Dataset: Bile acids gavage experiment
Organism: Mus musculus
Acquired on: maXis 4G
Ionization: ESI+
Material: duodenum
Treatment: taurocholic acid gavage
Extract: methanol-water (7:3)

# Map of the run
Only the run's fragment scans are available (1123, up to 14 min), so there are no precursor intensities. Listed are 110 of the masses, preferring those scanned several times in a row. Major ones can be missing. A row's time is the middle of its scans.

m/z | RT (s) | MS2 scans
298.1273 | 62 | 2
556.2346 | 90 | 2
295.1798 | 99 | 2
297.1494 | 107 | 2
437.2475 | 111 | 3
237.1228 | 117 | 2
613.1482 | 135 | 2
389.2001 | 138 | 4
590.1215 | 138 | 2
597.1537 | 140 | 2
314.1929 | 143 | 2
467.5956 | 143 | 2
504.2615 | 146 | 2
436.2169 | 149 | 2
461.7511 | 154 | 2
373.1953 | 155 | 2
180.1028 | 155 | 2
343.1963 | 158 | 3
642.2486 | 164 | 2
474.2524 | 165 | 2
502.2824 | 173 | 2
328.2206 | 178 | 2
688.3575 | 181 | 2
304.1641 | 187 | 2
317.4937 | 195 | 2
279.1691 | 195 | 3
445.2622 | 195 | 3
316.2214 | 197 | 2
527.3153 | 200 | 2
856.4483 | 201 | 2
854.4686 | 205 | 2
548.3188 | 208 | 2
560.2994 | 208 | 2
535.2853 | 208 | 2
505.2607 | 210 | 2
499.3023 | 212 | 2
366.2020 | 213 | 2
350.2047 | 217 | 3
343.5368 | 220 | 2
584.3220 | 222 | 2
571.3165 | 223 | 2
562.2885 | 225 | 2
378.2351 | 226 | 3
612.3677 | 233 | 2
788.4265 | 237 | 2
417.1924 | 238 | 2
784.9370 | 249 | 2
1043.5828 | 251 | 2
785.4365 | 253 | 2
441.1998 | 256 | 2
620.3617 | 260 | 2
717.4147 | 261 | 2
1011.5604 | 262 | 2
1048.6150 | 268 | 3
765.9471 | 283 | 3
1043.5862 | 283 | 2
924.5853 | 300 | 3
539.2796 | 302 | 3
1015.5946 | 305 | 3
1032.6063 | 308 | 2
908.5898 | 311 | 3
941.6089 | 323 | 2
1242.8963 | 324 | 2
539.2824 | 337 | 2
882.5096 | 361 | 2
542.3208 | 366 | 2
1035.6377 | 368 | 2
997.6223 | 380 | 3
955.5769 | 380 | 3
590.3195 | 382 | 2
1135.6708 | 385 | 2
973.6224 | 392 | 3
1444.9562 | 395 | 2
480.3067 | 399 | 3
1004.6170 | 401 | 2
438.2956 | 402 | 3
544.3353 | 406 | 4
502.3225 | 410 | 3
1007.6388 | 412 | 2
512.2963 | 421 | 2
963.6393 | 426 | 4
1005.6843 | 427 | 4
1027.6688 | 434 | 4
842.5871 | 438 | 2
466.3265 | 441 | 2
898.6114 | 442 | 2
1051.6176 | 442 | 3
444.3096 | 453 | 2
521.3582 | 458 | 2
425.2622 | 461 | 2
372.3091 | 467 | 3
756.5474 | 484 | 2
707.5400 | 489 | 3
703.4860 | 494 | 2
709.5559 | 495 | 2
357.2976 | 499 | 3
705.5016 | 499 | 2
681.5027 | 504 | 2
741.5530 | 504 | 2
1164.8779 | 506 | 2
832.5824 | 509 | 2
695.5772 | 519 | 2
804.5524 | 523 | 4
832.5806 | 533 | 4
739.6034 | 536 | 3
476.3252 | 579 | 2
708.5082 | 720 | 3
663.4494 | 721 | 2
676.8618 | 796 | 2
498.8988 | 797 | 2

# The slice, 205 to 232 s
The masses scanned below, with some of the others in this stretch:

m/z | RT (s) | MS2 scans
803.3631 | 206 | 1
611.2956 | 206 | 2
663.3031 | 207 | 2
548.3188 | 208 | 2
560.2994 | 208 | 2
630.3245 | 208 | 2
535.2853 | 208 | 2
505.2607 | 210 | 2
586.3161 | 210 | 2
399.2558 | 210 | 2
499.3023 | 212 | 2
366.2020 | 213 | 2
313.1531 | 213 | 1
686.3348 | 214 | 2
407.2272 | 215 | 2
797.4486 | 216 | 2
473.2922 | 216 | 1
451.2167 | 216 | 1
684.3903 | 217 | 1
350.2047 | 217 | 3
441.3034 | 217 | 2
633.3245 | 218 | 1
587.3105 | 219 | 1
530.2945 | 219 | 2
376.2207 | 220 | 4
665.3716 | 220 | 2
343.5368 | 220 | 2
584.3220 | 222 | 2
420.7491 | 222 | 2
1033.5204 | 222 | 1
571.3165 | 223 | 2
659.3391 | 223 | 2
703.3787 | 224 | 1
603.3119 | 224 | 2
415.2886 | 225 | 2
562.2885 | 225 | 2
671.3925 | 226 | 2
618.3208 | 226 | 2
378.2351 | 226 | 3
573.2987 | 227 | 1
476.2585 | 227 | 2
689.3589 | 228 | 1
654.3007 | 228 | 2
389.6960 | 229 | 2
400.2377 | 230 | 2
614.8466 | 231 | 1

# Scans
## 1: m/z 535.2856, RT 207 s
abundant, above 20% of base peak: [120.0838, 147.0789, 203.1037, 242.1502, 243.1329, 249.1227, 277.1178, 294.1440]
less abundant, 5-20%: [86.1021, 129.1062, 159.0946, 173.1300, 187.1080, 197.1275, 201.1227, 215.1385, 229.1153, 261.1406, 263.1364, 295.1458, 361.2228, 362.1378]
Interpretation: C25H39N6O7+; most likely C25H38N6O7 as [M+H]+. No structure assigned.
Peak formulas, by exact mass:
147.0789 C8H9N3+•
187.1080 C8H15N2O3+
201.1227 C9H17N2O3+
215.1385 C10H19N2O3+
229.1153 C5H17N4O6+
242.1502 C11H20N3O3+
249.1227 C13H17N2O3+
261.1406 C18H17N2+
263.1364 C9H19N4O5+
277.1178 C14H17N2O4+

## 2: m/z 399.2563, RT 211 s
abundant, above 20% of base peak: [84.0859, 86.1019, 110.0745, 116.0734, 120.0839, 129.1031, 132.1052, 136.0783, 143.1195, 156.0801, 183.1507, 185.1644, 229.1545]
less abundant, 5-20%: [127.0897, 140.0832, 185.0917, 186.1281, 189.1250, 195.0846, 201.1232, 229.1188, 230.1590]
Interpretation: C19H35N4O5+; most likely C19H34N4O5 as [M+H]+. No structure assigned. This scan alone may not settle the call.
Peak formulas, by exact mass:
129.1031 C6H13N2O+
156.0801 C11H10N+
183.1507 C10H19N2O+
185.0917 C8H13N2O3+
185.1644 C10H21N2O+
186.1281 C13H16N+
189.1250 C8H17N2O3+
201.1232 C9H17N2O3+
229.1188 C10H17N2O4+
229.1545 C11H21N2O3+
Possible structures for C19H34N4O5 [M+H]+ (probability):
12% CCC(C)C(NC(=O)C1CCCN1C(=O)C(NC(=O)C(C)N)C(C)C)C(=O)O
88% something else

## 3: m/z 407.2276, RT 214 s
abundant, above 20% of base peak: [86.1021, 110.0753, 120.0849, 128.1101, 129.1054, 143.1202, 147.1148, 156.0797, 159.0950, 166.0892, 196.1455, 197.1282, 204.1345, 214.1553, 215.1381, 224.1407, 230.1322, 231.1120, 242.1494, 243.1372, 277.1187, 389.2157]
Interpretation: Ion formula probably C20H31N4O5+. This scan alone may not settle the call.

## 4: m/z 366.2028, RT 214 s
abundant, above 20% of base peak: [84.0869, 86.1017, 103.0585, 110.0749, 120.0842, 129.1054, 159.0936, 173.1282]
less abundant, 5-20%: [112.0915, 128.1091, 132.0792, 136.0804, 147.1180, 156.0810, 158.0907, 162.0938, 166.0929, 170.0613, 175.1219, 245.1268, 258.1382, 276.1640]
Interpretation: Composition C18H28N3O5+; not identified further. This scan alone may not settle the call. Some main peaks are unassigned, so the spectrum may be mixed.

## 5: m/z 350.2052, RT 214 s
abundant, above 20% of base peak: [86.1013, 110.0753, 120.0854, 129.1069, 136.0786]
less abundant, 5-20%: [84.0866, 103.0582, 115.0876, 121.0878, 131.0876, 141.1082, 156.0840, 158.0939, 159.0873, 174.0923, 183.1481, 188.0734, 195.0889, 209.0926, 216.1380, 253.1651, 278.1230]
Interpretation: Composition C18H28N3O4+; not identified further. This scan alone may not settle the call. Some main peaks are unassigned, so the spectrum may be mixed.

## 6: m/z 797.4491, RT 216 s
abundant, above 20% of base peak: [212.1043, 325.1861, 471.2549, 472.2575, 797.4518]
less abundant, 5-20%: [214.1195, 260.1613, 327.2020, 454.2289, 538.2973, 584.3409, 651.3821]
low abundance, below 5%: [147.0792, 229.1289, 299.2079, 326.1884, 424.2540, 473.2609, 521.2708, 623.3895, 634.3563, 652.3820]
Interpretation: C35H61N10O11+; most likely C35H60N10O11 as [M+H]+. No structure assigned.
Peak formulas, by exact mass:
212.1043 C9H14N3O3+
214.1195 C9H16N3O3+
797.4518 precursor

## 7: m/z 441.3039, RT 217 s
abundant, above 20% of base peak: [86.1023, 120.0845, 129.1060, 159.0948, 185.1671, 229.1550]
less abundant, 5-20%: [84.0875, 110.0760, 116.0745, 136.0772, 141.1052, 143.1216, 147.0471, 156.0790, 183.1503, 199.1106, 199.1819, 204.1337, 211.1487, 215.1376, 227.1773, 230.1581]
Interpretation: C22H41N4O5+; most likely C22H40N4O5 as [M+H]+. No structure assigned. Some main peaks are unassigned, so the spectrum may be mixed.

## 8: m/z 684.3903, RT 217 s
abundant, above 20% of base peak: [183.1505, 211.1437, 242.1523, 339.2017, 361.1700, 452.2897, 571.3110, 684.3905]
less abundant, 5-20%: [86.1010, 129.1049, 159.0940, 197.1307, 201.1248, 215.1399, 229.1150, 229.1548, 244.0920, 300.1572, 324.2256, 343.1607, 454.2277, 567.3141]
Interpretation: C31H54N7O10+; most likely C31H53N7O10 as [M+H]+. No structure assigned.
Peak formulas, by exact mass:
183.1505 C10H19N2O+
201.1248 C9H17N2O3+
211.1437 C11H19N2O2+
215.1399 C10H19N2O3+
229.1150 C5H17N4O6+
229.1548 C11H21N2O3+
244.0920 C9H14N3O5+
324.2256 C12H30N5O5+
452.2897 C22H38N5O5+
684.3905 precursor

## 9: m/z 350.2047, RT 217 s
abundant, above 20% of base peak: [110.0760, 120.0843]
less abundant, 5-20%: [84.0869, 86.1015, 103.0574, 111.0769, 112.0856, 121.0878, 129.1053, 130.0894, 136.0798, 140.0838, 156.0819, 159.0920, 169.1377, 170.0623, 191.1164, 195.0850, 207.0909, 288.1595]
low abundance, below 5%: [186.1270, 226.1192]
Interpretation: C18H28N3O4+; most likely C18H27N3O4 as [M+H]+. No structure assigned. Some main peaks are unassigned, so the spectrum may be mixed.

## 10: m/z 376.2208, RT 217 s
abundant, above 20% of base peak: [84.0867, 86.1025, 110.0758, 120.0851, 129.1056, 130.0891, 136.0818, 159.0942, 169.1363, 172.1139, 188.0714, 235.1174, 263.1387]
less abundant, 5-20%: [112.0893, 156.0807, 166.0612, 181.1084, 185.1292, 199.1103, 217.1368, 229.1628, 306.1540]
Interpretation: Ion formula probably C20H30N3O4+. This scan alone may not settle the call. Some main peaks are unassigned, so the spectrum may be mixed.

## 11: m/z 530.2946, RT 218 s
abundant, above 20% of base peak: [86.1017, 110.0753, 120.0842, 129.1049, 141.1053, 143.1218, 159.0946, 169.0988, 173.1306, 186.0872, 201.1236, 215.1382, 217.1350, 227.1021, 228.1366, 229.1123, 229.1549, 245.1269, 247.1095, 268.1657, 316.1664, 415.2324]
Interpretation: C27H40N5O6+; most likely C27H39N5O6 as [M+H]+. No structure assigned. Class: Polypeptides. This scan alone may not settle the call.
Peak formulas, by exact mass:
186.0872 C7H12N3O3+
201.1236 C9H17N2O3+
217.1350 C13H17N2O+
227.1021 C10H15N2O4+
229.1549 C11H21N2O3+
247.1095 C13H15N2O3+
268.1657 C13H22N3O3+
316.1664 C17H22N3O3+
415.2324 C22H31N4O4+

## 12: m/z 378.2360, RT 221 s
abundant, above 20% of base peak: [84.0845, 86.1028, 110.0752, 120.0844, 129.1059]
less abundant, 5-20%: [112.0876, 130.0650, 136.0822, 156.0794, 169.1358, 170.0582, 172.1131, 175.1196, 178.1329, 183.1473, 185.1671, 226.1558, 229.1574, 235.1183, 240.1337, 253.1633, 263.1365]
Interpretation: Composition C20H32N3O4+; not identified further. This scan alone may not settle the call. Some main peaks are unassigned, so the spectrum may be mixed.

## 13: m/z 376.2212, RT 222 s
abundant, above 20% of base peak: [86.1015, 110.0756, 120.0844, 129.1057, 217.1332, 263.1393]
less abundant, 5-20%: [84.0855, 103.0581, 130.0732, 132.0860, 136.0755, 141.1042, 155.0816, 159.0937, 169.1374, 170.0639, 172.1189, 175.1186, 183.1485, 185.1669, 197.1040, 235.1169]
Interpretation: Ion formula probably C20H30N3O4+. Some main peaks are unassigned, so the spectrum may be mixed.

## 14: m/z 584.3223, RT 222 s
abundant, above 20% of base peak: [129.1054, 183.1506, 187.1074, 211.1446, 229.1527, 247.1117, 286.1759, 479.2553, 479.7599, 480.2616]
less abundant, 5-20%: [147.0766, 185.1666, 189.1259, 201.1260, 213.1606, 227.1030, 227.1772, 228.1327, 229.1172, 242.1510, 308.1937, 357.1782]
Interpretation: No annotation.

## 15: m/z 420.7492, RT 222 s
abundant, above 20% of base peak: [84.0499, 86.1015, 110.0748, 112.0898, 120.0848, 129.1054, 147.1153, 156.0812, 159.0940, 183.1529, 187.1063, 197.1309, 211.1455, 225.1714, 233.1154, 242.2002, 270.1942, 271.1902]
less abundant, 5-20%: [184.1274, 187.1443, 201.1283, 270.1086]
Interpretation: Low-mass fragments fit 156.0812 C11H10N+.

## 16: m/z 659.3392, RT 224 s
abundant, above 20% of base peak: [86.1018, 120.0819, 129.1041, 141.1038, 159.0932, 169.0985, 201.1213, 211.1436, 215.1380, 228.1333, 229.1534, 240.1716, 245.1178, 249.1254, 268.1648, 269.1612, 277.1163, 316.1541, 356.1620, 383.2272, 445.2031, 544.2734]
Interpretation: C32H47N6O9+; most likely C32H46N6O9 as [M+H]+. No structure assigned. This scan alone may not settle the call.
Peak formulas, by exact mass:
120.0819 C8H10N+
169.0985 C8H13N2O2+
211.1436 C11H19N2O2+
240.1716 C12H22N3O2+
245.1178 C15H17O3+
249.1254 C13H17N2O3+
268.1648 C13H22N3O3+
356.1620 C19H22N3O4+
445.2031 C17H29N6O8+
544.2734 C27H38N5O7+
Possible structures for C32H46N6O9 [M+H]+ (probability):
16% CC(NC(=O)C1CCCN1C(=O)C(Cc1ccccc1)NC(=O)C(N)CCC(=O)O)C(=O)NC(C(=O)N1CCCC1C(=O)O)C(C)C (in silico)
84% something else

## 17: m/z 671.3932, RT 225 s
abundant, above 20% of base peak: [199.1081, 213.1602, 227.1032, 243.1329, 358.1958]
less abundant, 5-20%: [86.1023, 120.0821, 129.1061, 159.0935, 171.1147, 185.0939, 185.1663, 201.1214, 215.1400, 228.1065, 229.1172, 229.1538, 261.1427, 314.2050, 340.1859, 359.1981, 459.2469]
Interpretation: C31H55N6O10+; most likely C31H54N6O10 as [M+H]+. No structure assigned.
Peak formulas, by exact mass:
120.0821 C8H10N+
185.1663 C10H21N2O+
199.1081 C9H15N2O3+
213.1602 C11H21N2O2+
215.1400 C10H19N2O3+
314.2050 C10H28N5O6+
340.1859 C16H26N3O5+
459.2469 C20H35N4O8+

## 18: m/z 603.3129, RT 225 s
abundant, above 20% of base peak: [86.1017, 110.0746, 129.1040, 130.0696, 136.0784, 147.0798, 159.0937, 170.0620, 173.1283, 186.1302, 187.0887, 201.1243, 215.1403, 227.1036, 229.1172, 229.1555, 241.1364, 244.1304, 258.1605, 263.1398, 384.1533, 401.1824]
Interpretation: Ion formula probably C29H43N6O8+. The call may need more than this one scan.
Peak formulas, by exact mass:
147.0798 C10H11O+
173.1283 C8H17N2O2+
201.1243 C9H17N2O3+
215.1403 C10H19N2O3+
229.1555 C11H21N2O3+
244.1304 C10H18N3O4+
258.1605 C15H20N3O+
263.1398 C14H19N2O3+
401.1824 C20H25N4O5+
Possible structures for C29H42N6O8 [M+H]+ (probability):
39% CC(C)C(N)C(=O)N1CCCC1C(=O)NC(Cc1ccc(O)cc1)C(=O)N1CCCC1C(=O)NC(CCC(N)=O)C(=O)O
61% something else

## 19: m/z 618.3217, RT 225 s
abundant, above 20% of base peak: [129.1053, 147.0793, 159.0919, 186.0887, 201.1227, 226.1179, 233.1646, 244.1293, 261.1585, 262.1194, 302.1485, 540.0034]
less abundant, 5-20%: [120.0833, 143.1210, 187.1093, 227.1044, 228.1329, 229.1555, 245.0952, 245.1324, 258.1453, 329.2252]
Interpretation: Ion formula probably C29H44N7O8+. The call may need more than this one scan.
Peak formulas, by exact mass:
147.0793 C8H9N3+•
159.0919 C10H11N2+
187.1093 C8H15N2O3+
201.1227 C9H17N2O3+
226.1179 C10H16N3O3+
229.1555 C11H21N2O3+
233.1646 C14H21N2O+
262.1194 C13H16N3O3+

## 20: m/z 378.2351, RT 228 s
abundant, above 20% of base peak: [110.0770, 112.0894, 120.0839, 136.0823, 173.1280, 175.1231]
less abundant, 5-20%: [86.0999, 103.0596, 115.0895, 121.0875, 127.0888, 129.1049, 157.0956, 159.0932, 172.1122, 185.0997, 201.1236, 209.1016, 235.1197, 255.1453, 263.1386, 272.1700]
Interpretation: Ion formula probably C20H32N3O4+. This scan alone may not settle the call. Some main peaks are unassigned, so the spectrum may be mixed.

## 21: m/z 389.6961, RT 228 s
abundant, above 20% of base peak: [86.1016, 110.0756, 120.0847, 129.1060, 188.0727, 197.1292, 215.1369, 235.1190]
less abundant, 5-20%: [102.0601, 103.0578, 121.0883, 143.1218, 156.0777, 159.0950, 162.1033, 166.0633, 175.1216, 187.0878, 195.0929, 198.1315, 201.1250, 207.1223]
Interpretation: Unassigned.

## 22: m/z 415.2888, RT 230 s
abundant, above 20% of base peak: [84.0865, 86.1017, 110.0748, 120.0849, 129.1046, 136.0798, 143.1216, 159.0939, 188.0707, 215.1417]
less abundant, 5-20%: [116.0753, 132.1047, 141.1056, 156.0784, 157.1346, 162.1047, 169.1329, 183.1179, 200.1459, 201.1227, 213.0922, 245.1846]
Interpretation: Ion formula probably C20H39N4O5+. This scan alone may not settle the call. Some main peaks are unassigned, so the spectrum may be mixed.

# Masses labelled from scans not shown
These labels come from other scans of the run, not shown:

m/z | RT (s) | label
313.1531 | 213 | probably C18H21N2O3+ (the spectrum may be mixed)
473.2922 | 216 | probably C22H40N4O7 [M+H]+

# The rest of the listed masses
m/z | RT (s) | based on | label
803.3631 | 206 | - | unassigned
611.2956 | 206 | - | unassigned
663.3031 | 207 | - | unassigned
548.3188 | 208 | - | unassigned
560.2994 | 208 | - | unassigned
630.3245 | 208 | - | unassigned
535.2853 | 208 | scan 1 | probably C25H38N6O7 [M+H]+
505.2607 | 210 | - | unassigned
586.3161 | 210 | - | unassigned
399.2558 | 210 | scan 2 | probably C19H34N4O5 [M+H]+
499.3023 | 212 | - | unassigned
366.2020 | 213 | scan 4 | probably C18H28N3O5+ (the spectrum may be mixed)
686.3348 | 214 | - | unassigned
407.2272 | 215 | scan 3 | tentatively C20H31N4O5+
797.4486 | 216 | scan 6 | probably C35H60N10O11 [M+H]+
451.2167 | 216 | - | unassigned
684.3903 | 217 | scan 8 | probably C31H53N7O10 [M+H]+
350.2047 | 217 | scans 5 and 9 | probably C18H27N3O4 [M+H]+ (the spectrum may be mixed)
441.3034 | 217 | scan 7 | probably C22H40N4O5 [M+H]+ (the spectrum may be mixed)
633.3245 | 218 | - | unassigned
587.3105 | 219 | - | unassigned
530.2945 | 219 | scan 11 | probably C27H39N5O6 [M+H]+
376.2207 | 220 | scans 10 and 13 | tentatively C20H30N3O4+ (the spectrum may be mixed)
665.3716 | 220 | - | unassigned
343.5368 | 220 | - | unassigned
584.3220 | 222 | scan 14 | unassigned
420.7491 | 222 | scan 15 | unassigned
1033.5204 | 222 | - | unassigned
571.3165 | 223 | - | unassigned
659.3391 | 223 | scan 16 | probably C32H46N6O9 [M+H]+
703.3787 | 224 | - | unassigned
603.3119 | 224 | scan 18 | tentatively C29H43N6O8+
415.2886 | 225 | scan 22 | tentatively C20H39N4O5+ (the spectrum may be mixed)
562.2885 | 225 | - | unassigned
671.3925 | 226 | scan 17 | probably C31H54N6O10 [M+H]+
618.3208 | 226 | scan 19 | tentatively C29H44N7O8+
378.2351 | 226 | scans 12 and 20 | probably C20H32N3O4+ (the spectrum may be mixed)
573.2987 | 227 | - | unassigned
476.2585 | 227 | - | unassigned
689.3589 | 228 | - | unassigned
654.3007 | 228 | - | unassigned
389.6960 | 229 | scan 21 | unassigned
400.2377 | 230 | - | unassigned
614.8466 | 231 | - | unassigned